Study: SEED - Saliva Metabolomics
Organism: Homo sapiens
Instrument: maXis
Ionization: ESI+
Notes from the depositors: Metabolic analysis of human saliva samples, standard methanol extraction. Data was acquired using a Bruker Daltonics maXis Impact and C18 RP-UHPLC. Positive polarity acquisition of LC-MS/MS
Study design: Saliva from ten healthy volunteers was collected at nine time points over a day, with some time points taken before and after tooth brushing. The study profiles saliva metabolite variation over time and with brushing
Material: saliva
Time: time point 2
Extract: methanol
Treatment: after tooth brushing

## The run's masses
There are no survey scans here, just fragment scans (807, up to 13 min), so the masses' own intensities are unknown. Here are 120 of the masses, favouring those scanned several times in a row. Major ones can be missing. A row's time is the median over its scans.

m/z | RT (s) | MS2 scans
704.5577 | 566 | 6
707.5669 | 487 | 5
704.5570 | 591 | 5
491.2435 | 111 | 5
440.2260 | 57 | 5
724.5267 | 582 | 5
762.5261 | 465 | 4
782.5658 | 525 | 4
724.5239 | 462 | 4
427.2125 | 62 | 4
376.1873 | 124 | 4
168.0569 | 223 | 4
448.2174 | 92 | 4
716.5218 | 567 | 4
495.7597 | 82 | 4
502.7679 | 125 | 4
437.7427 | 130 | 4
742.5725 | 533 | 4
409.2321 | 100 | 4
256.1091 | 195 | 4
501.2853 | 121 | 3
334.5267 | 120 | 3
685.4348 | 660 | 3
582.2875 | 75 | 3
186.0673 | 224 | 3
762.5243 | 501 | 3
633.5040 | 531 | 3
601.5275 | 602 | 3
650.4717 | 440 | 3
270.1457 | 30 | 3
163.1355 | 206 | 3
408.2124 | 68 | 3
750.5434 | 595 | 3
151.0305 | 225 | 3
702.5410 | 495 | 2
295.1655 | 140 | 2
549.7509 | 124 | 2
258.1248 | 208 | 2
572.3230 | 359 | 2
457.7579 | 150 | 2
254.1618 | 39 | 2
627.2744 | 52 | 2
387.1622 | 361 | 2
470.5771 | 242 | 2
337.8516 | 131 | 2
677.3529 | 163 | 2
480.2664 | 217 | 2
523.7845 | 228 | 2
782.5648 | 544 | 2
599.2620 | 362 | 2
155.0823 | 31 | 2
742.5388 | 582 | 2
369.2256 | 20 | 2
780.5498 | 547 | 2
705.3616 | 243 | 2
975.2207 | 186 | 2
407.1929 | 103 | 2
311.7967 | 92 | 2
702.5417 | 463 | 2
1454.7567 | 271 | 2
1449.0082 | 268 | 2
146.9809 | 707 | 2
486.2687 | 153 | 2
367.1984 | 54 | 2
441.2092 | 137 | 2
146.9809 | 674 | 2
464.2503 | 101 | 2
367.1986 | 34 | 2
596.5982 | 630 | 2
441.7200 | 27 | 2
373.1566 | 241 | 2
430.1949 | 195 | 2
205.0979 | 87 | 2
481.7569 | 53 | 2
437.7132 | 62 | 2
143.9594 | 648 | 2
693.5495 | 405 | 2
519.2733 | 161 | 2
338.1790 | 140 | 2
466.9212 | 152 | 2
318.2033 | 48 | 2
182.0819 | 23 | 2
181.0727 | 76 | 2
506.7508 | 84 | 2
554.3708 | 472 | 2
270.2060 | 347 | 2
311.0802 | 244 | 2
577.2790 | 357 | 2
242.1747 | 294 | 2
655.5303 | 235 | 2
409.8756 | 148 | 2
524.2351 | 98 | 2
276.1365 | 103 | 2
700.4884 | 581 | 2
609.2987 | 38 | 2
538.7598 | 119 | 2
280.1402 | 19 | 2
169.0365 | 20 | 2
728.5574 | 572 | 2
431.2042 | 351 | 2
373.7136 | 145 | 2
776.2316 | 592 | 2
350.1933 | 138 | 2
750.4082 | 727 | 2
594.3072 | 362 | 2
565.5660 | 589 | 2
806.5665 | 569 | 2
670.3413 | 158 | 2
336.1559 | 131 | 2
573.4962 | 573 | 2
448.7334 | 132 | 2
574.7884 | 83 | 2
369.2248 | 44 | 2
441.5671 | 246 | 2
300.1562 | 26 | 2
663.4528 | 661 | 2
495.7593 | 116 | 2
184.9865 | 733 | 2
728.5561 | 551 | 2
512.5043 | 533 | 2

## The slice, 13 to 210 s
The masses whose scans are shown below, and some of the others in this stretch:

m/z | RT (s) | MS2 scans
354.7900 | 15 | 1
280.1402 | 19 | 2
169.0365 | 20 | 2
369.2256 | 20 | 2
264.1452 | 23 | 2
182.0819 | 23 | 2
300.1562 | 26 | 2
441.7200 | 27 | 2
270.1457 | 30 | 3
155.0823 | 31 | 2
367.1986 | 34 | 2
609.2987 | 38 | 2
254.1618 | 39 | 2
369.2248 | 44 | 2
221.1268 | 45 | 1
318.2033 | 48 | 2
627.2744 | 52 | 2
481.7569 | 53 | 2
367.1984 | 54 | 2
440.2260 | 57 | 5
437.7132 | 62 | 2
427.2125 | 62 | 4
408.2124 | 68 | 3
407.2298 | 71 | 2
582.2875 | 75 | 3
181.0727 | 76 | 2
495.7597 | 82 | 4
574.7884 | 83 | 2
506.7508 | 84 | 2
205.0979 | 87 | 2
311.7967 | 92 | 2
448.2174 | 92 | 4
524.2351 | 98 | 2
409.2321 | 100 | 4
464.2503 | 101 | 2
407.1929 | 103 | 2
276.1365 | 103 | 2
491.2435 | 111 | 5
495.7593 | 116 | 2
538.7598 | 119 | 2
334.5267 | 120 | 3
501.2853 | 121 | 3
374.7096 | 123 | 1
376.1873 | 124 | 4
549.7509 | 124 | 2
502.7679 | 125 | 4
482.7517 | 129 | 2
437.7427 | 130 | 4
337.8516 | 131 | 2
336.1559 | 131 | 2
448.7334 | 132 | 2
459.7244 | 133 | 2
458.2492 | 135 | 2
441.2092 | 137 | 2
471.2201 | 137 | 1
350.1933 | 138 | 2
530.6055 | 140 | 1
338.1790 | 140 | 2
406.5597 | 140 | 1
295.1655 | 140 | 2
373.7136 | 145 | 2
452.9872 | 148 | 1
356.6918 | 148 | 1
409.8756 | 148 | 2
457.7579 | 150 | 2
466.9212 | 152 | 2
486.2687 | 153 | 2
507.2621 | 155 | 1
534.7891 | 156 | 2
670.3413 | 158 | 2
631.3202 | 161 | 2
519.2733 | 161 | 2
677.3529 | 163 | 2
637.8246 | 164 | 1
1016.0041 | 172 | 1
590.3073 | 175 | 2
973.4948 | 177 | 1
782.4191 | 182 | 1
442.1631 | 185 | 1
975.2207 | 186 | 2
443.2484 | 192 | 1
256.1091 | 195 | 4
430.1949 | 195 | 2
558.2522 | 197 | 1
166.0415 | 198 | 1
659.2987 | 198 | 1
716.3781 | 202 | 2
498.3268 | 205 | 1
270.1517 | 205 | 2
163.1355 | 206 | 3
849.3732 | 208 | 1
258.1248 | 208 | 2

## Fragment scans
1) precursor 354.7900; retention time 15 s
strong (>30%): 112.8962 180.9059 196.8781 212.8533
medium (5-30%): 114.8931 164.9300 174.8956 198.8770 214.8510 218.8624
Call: Reads as inorganic or metal-containing ion.

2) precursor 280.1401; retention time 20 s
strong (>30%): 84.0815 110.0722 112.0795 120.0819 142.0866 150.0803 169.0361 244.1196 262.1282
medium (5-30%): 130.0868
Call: Likely formula C11H21NO7 ([M+H]+, ion C11H22NO7+).
Ranked candidates for C11H21NO7 [M+H]+: O=C(O)CCCCNCC(=O)C(O)C(O)C(O)CO 10%; N-(1-deoxy-fructopyranos-1-yl)-valine betaine, CC(C)C(NCC1(O)OCC(O)C(O)C1O)C(=O)O 4%; O=C(O)CCCCNCC1(O)OC(CO)C(O)C1O (in silico) 4%; O=CC(NCCCCC(=O)O)C(O)C(O)C(O)CO 3%; none of these 79%
Annotated peaks: 262.1282: C11H20NO6+; 244.1196: C11H18NO5+; 169.0361: C4H9O7+; 142.0866: C7H12NO2+; 130.0868: C6H12NO2+; 120.0819: C8H10N+; 84.0815: C5H10N+

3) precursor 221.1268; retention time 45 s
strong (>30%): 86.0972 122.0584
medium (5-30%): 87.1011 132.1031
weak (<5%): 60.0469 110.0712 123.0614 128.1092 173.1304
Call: By mass alone: 86.0972 C5H12N+. Formula candidates: C12H17N2O2+ 0.44. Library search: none.

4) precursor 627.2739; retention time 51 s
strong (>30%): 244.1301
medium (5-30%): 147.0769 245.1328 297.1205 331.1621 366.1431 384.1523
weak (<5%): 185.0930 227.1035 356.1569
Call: Formula candidates: C29H43N2O13+ 0.23. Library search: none.

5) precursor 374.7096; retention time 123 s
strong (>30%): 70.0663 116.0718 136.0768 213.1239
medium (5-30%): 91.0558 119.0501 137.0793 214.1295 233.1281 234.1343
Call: By mass alone: 116.0718 C5H10NO2+, 70.0663 C4H8N+. No confident formula. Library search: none.

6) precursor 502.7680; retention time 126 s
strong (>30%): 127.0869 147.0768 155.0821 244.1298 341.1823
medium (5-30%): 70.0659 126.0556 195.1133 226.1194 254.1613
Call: By mass alone: 70.0659 C4H8N+. No confident formula. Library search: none.

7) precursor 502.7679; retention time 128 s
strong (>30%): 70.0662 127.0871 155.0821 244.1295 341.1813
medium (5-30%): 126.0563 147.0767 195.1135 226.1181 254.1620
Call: By mass alone: 70.0662 C4H8N+. No confident formula. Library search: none.

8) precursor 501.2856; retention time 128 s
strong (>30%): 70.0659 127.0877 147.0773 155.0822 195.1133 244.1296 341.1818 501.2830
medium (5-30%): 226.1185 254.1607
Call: By mass alone: 70.0659 C4H8N+. No confident formula. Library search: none.

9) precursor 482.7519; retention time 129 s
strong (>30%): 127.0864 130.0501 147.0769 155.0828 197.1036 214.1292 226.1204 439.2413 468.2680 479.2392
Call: No confident formula. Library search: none.

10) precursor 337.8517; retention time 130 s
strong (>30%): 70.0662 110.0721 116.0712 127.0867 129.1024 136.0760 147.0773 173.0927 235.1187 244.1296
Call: By mass alone: 116.0712 C5H10NO2+, 70.0662 C4H8N+. No confident formula. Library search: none.

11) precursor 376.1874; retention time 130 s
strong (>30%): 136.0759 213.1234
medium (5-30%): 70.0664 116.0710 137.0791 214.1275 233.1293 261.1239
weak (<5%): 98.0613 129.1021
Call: Likely Tyr-Pro-Pro, NC(Cc1ccc(O)cc1)C(=O)N1CCCC1C(=O)N1CCCC1C(=O)O or a close isomer (C19H25N3O5, [M+H]+).
Annotated peaks: 261.1239: C14H17N2O3+; 233.1293: C13H17N2O2+; 213.1234: C10H17N2O3+; 136.0759: C8H10NO+; 116.0710: C5H10NO2+; 70.0664: C4H8N+

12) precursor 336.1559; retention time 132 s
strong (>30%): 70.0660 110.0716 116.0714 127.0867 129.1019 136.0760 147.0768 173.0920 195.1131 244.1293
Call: Likely Tyr-Gly-Pro, NC(Cc1ccc(O)cc1)C(=O)NCC(=O)N1CCCC1C(=O)O or a close isomer (C16H21N3O5, [M+H]+).
Annotated peaks: 244.1293: C10H18N3O4+; 195.1131: C10H15N2O2+; 173.0920: C7H13N2O3+; 147.0768: C5H11N2O3+; 136.0760: C8H10NO+; 129.1019: C6H13N2O+; 127.0867: C6H11N2O+; 116.0714: C5H10NO2+; 110.0716: C5H8N3+; 70.0660: C4H8N+

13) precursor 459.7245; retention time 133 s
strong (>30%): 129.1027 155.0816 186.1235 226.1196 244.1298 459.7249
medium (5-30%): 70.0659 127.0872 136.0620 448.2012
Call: By mass alone: 70.0659 C4H8N+. No confident formula. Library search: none.

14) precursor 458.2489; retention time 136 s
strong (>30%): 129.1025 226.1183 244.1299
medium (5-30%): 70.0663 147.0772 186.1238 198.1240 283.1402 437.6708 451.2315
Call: By mass alone: 70.0663 C4H8N+. No confident formula. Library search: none.

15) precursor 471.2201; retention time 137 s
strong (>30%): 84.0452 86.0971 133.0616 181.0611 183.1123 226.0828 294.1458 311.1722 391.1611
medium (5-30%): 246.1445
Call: Likely formula C19H30N6O8 ([M+H]+, ion C19H31N6O8+). Likely class: Polypeptides.
Ranked candidates for C19H30N6O8 [M+H]+: CC(C)CC(NC(=O)C(CC(N)=O)NC(=O)C1CCC(=O)N1)C(=O)NC(CC(N)=O)C(=O)O (in silico) 20%; none of these 80%
Annotated peaks: 294.1458: C14H20N3O4+; 246.1445: C10H20N3O4+; 226.0828: C9H12N3O4+; 183.1123: C9H15N2O2+; 181.0611: C8H9N2O3+; 133.0616: C4H9N2O3+; 86.0971: C5H12N+; 84.0452: C4H6NO+

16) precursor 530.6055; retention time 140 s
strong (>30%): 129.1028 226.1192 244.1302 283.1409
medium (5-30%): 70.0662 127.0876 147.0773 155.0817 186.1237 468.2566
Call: By mass alone: 70.0662 C4H8N+. No confident formula. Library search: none.

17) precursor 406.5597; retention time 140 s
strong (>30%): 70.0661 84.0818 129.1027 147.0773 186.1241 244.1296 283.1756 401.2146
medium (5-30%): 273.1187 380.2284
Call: By mass alone: 84.0818 C5H10N+, 70.0661 C4H8N+. No confident formula. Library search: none.

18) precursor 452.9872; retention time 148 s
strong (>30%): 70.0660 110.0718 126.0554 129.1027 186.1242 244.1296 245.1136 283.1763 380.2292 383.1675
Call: By mass alone: 70.0660 C4H8N+. No confident formula. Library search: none.

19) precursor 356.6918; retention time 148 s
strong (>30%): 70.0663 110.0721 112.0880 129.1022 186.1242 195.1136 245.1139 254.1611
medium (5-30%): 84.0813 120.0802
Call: By mass alone: 84.0813 C5H10N+, 70.0663 C4H8N+. No confident formula. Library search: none.

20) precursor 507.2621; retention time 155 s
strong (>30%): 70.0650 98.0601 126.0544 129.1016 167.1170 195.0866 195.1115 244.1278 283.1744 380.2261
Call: By mass alone: 70.0650 C4H8N+. No confident formula. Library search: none.

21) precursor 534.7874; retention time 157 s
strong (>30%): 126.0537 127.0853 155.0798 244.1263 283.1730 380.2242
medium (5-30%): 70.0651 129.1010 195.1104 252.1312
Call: By mass alone: 70.0651 C4H8N+. No confident formula. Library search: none.

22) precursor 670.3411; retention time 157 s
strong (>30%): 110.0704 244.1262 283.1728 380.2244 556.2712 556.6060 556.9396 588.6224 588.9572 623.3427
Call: No confident formula. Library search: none.

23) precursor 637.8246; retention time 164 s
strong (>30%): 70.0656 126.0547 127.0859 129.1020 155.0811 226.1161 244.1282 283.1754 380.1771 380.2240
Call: By mass alone: 70.0656 C4H8N+. No confident formula. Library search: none.

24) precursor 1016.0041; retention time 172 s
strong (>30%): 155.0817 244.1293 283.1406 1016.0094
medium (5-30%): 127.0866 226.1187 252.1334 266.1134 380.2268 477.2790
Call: No confident formula. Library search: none.

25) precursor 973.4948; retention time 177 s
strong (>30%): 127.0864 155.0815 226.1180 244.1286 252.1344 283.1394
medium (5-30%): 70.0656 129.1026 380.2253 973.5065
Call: By mass alone: 70.0656 C4H8N+. No confident formula. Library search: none.

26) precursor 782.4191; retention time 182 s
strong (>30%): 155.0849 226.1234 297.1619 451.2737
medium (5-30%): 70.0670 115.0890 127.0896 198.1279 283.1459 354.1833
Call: By mass alone: 70.0670 C4H8N+. No confident formula. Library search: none.

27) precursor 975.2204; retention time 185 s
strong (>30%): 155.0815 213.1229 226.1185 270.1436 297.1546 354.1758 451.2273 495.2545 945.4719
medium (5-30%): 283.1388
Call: No confident formula. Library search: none.

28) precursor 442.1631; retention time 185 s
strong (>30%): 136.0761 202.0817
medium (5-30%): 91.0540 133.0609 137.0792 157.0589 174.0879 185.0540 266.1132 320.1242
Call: No confident formula. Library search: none.

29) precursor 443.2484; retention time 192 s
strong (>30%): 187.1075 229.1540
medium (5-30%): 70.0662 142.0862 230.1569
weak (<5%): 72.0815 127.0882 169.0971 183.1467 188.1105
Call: Likely formula C20H34N4O7 ([M+H]+, ion C20H35N4O7+).
Ranked candidates for C20H34N4O7 [M+H]+: CC(C)CC(NC(=O)C1CCCN1C(=O)C(NC(=O)C(N)CC(=O)O)C(C)C)C(=O)O (in silico) 7%; CCC(C)C(NC(=O)C1CCCN1C(=O)C(NC(=O)C(N)CC(=O)O)C(C)C)C(=O)O (in silico) 4%; none of these 89%
Annotated peaks: 229.1540: C11H21N2O3+; 187.1075: C8H15N2O3+; 142.0862: C7H12NO2+; 70.0662: C4H8N+

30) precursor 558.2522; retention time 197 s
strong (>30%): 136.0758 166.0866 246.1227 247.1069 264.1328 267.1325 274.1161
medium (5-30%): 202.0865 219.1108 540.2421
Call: Likely formula C27H35N5O8 ([M+H]+, ion C27H36N5O8+).
Ranked candidates for C27H35N5O8 [M+H]+: CC(O)C(NC(=O)C(Cc1ccc(O)cc1)NC(=O)C(N)CCC(N)=O)C(=O)NC(Cc1ccccc1)C(=O)O (in silico) 23%; none of these 77%
Annotated peaks: 540.2421: C27H34N5O7+; 202.0865: C12H12NO2+; 166.0866: C9H12NO2+; 136.0758: C8H10NO+

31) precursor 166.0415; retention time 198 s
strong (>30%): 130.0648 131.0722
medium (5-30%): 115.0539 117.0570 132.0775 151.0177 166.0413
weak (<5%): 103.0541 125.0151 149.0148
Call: Best ion formula, uncertain: C9H9ClN+. Possibly formed in the source.
Annotated peaks: 166.0413: C9H9ClN+ (precursor); 149.0148: C9H6Cl+; 130.0648: C9H8N+; 115.0539: C9H7+; 103.0541: C8H7+

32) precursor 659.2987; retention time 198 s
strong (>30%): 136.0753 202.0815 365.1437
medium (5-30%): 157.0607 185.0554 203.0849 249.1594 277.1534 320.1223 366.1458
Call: Likely formula C31H42N6O10 ([M+H]+, ion C31H43N6O10+).
Ranked candidates for C31H42N6O10 [M+H]+: CC(C)CC(NC(=O)C(Cc1ccc(O)cc1)NC(=O)C(CC(N)=O)NC(=O)C(N)CO)C(=O)NC(Cc1ccc(O)cc1)C(=O)O (in silico) 11%; none of these 89%
Annotated peaks: 249.1594: C14H21N2O2+; 202.0815: C7H12N3O4+; 157.0607: C6H9N2O3+; 136.0753: C8H10NO+

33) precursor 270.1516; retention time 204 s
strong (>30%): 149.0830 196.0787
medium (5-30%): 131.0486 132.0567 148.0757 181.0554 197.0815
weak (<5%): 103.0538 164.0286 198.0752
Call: Likely formula C14H23NO2S ([M+H]+, ion C14H24NO2S+).
Annotated peaks: 196.0787: C10H14NOS+; 148.0757: C9H10NO+; 131.0486: C9H7O+

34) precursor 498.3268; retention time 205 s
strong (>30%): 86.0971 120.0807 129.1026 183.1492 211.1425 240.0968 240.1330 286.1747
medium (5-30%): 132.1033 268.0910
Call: Likely formula C24H43N5O6 ([M+H]+, ion C24H44N5O6+).
Annotated peaks: 268.0910: C11H14N3O5+; 183.1492: C10H19N2O+; 132.1033: C6H14NO2+; 129.1026: C6H13N2O+; 120.0807: C8H10N+; 86.0971: C5H12N+

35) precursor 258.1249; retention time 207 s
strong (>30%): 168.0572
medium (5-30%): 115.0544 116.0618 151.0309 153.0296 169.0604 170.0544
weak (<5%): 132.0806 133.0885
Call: Likely formula C13H20ClNO2 ([M+H]+, ion C13H21ClNO2+). Likely class: Benzene and substituted derivatives.
Ranked candidates for C13H20ClNO2 [M+H]+: CC(NC(C)(C)CO)C(O)c1cccc(Cl)c1 39%; none of these 61%
Annotated peaks: 168.0572: C9H11ClN+; 132.0806: C9H10N+; 115.0544: C9H7+

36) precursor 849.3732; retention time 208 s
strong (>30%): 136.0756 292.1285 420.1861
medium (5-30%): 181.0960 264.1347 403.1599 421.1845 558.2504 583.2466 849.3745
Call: Likely formula C41H52N8O12 ([M+H]+, ion C41H53N8O12+). Likely class: Polypeptides.
Ranked candidates for C41H52N8O12 [M+H]+: CC(O)C(NC(=O)C(Cc1ccc(O)cc1)NC(=O)C(CCC(N)=O)NC(=O)C(CCC(N)=O)NC(=O)C(N)Cc1ccc(O)cc1)C(=O)NC(Cc1ccccc1)C(=O)O (in silico) 19%; none of these 81%
Annotated peaks: 849.3745: C41H53N8O12+ (precursor); 264.1347: C13H18N3O3+; 136.0756: C8H10NO+

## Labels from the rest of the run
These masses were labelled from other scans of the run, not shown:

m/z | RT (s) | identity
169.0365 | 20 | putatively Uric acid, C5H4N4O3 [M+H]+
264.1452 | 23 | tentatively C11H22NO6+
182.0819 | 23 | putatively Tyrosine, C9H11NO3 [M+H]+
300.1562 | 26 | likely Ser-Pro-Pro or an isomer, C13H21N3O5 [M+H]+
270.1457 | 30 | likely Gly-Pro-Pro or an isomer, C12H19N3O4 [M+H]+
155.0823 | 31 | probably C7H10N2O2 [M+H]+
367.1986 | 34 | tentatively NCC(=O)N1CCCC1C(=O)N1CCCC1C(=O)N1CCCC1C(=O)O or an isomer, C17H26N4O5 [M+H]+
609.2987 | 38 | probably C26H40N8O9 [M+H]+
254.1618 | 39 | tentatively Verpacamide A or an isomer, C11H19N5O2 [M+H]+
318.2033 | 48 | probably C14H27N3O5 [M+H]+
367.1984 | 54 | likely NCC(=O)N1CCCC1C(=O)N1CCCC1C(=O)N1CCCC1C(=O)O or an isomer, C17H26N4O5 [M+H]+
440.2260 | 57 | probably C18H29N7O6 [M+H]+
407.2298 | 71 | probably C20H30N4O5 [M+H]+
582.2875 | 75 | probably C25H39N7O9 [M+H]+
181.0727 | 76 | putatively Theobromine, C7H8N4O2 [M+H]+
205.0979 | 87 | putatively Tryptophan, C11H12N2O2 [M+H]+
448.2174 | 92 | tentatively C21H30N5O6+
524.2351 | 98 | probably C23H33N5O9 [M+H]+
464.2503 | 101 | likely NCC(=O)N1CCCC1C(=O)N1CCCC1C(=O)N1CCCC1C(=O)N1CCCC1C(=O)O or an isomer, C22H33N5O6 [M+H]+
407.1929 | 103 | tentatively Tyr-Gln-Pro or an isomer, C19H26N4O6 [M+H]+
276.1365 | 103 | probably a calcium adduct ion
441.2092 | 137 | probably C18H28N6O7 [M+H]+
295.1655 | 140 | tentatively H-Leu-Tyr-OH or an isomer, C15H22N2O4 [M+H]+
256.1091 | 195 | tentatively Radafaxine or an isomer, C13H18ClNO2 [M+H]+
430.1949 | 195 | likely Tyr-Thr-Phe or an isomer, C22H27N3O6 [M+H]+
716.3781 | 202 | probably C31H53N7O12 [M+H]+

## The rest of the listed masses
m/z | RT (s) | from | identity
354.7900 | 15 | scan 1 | probably an inorganic or metal-containing ion
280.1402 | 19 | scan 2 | probably C11H21NO7 [M+H]+
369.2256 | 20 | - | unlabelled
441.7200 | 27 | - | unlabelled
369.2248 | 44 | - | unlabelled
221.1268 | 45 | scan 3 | unlabelled
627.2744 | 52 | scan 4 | unlabelled
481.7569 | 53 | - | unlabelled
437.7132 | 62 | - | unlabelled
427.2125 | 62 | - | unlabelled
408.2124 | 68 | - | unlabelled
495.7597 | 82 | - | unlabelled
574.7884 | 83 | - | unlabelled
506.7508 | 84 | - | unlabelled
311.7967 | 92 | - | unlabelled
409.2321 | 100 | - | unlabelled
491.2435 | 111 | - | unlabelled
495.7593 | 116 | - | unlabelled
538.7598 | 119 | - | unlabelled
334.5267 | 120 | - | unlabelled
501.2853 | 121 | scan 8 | unlabelled
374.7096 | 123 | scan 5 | unlabelled
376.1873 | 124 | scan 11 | likely Tyr-Pro-Pro or an isomer, C19H25N3O5 [M+H]+
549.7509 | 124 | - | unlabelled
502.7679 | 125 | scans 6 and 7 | unlabelled
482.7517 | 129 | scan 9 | unlabelled
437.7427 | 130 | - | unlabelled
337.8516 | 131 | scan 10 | unlabelled
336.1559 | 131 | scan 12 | likely Tyr-Gly-Pro or an isomer, C16H21N3O5 [M+H]+
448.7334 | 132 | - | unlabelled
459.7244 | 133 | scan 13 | unlabelled
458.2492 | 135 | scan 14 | unlabelled
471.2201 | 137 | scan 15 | probably C19H30N6O8 [M+H]+
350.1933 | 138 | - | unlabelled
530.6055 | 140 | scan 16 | unlabelled
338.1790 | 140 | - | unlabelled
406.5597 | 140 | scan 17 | unlabelled
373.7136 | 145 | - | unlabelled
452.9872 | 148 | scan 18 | unlabelled
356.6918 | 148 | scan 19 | unlabelled
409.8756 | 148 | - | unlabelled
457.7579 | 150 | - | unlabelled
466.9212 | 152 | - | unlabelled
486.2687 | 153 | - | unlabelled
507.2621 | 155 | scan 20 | unlabelled
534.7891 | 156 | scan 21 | unlabelled
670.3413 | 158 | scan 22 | unlabelled
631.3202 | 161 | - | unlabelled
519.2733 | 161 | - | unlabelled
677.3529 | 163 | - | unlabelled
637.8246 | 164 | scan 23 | unlabelled
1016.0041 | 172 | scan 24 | unlabelled
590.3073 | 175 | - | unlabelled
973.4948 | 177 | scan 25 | unlabelled
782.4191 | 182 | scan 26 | unlabelled
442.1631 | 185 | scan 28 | unlabelled
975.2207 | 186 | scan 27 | unlabelled
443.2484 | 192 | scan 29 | probably C20H34N4O7 [M+H]+
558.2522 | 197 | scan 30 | probably C27H35N5O8 [M+H]+
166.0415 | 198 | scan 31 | tentatively C9H9ClN+
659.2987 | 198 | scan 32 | probably C31H42N6O10 [M+H]+
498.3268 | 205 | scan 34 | probably C24H43N5O6 [M+H]+
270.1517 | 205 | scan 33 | probably C14H23NO2S [M+H]+
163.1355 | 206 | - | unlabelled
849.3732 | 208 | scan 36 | probably C41H52N8O12 [M+H]+
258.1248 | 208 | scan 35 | probably C13H20ClNO2 [M+H]+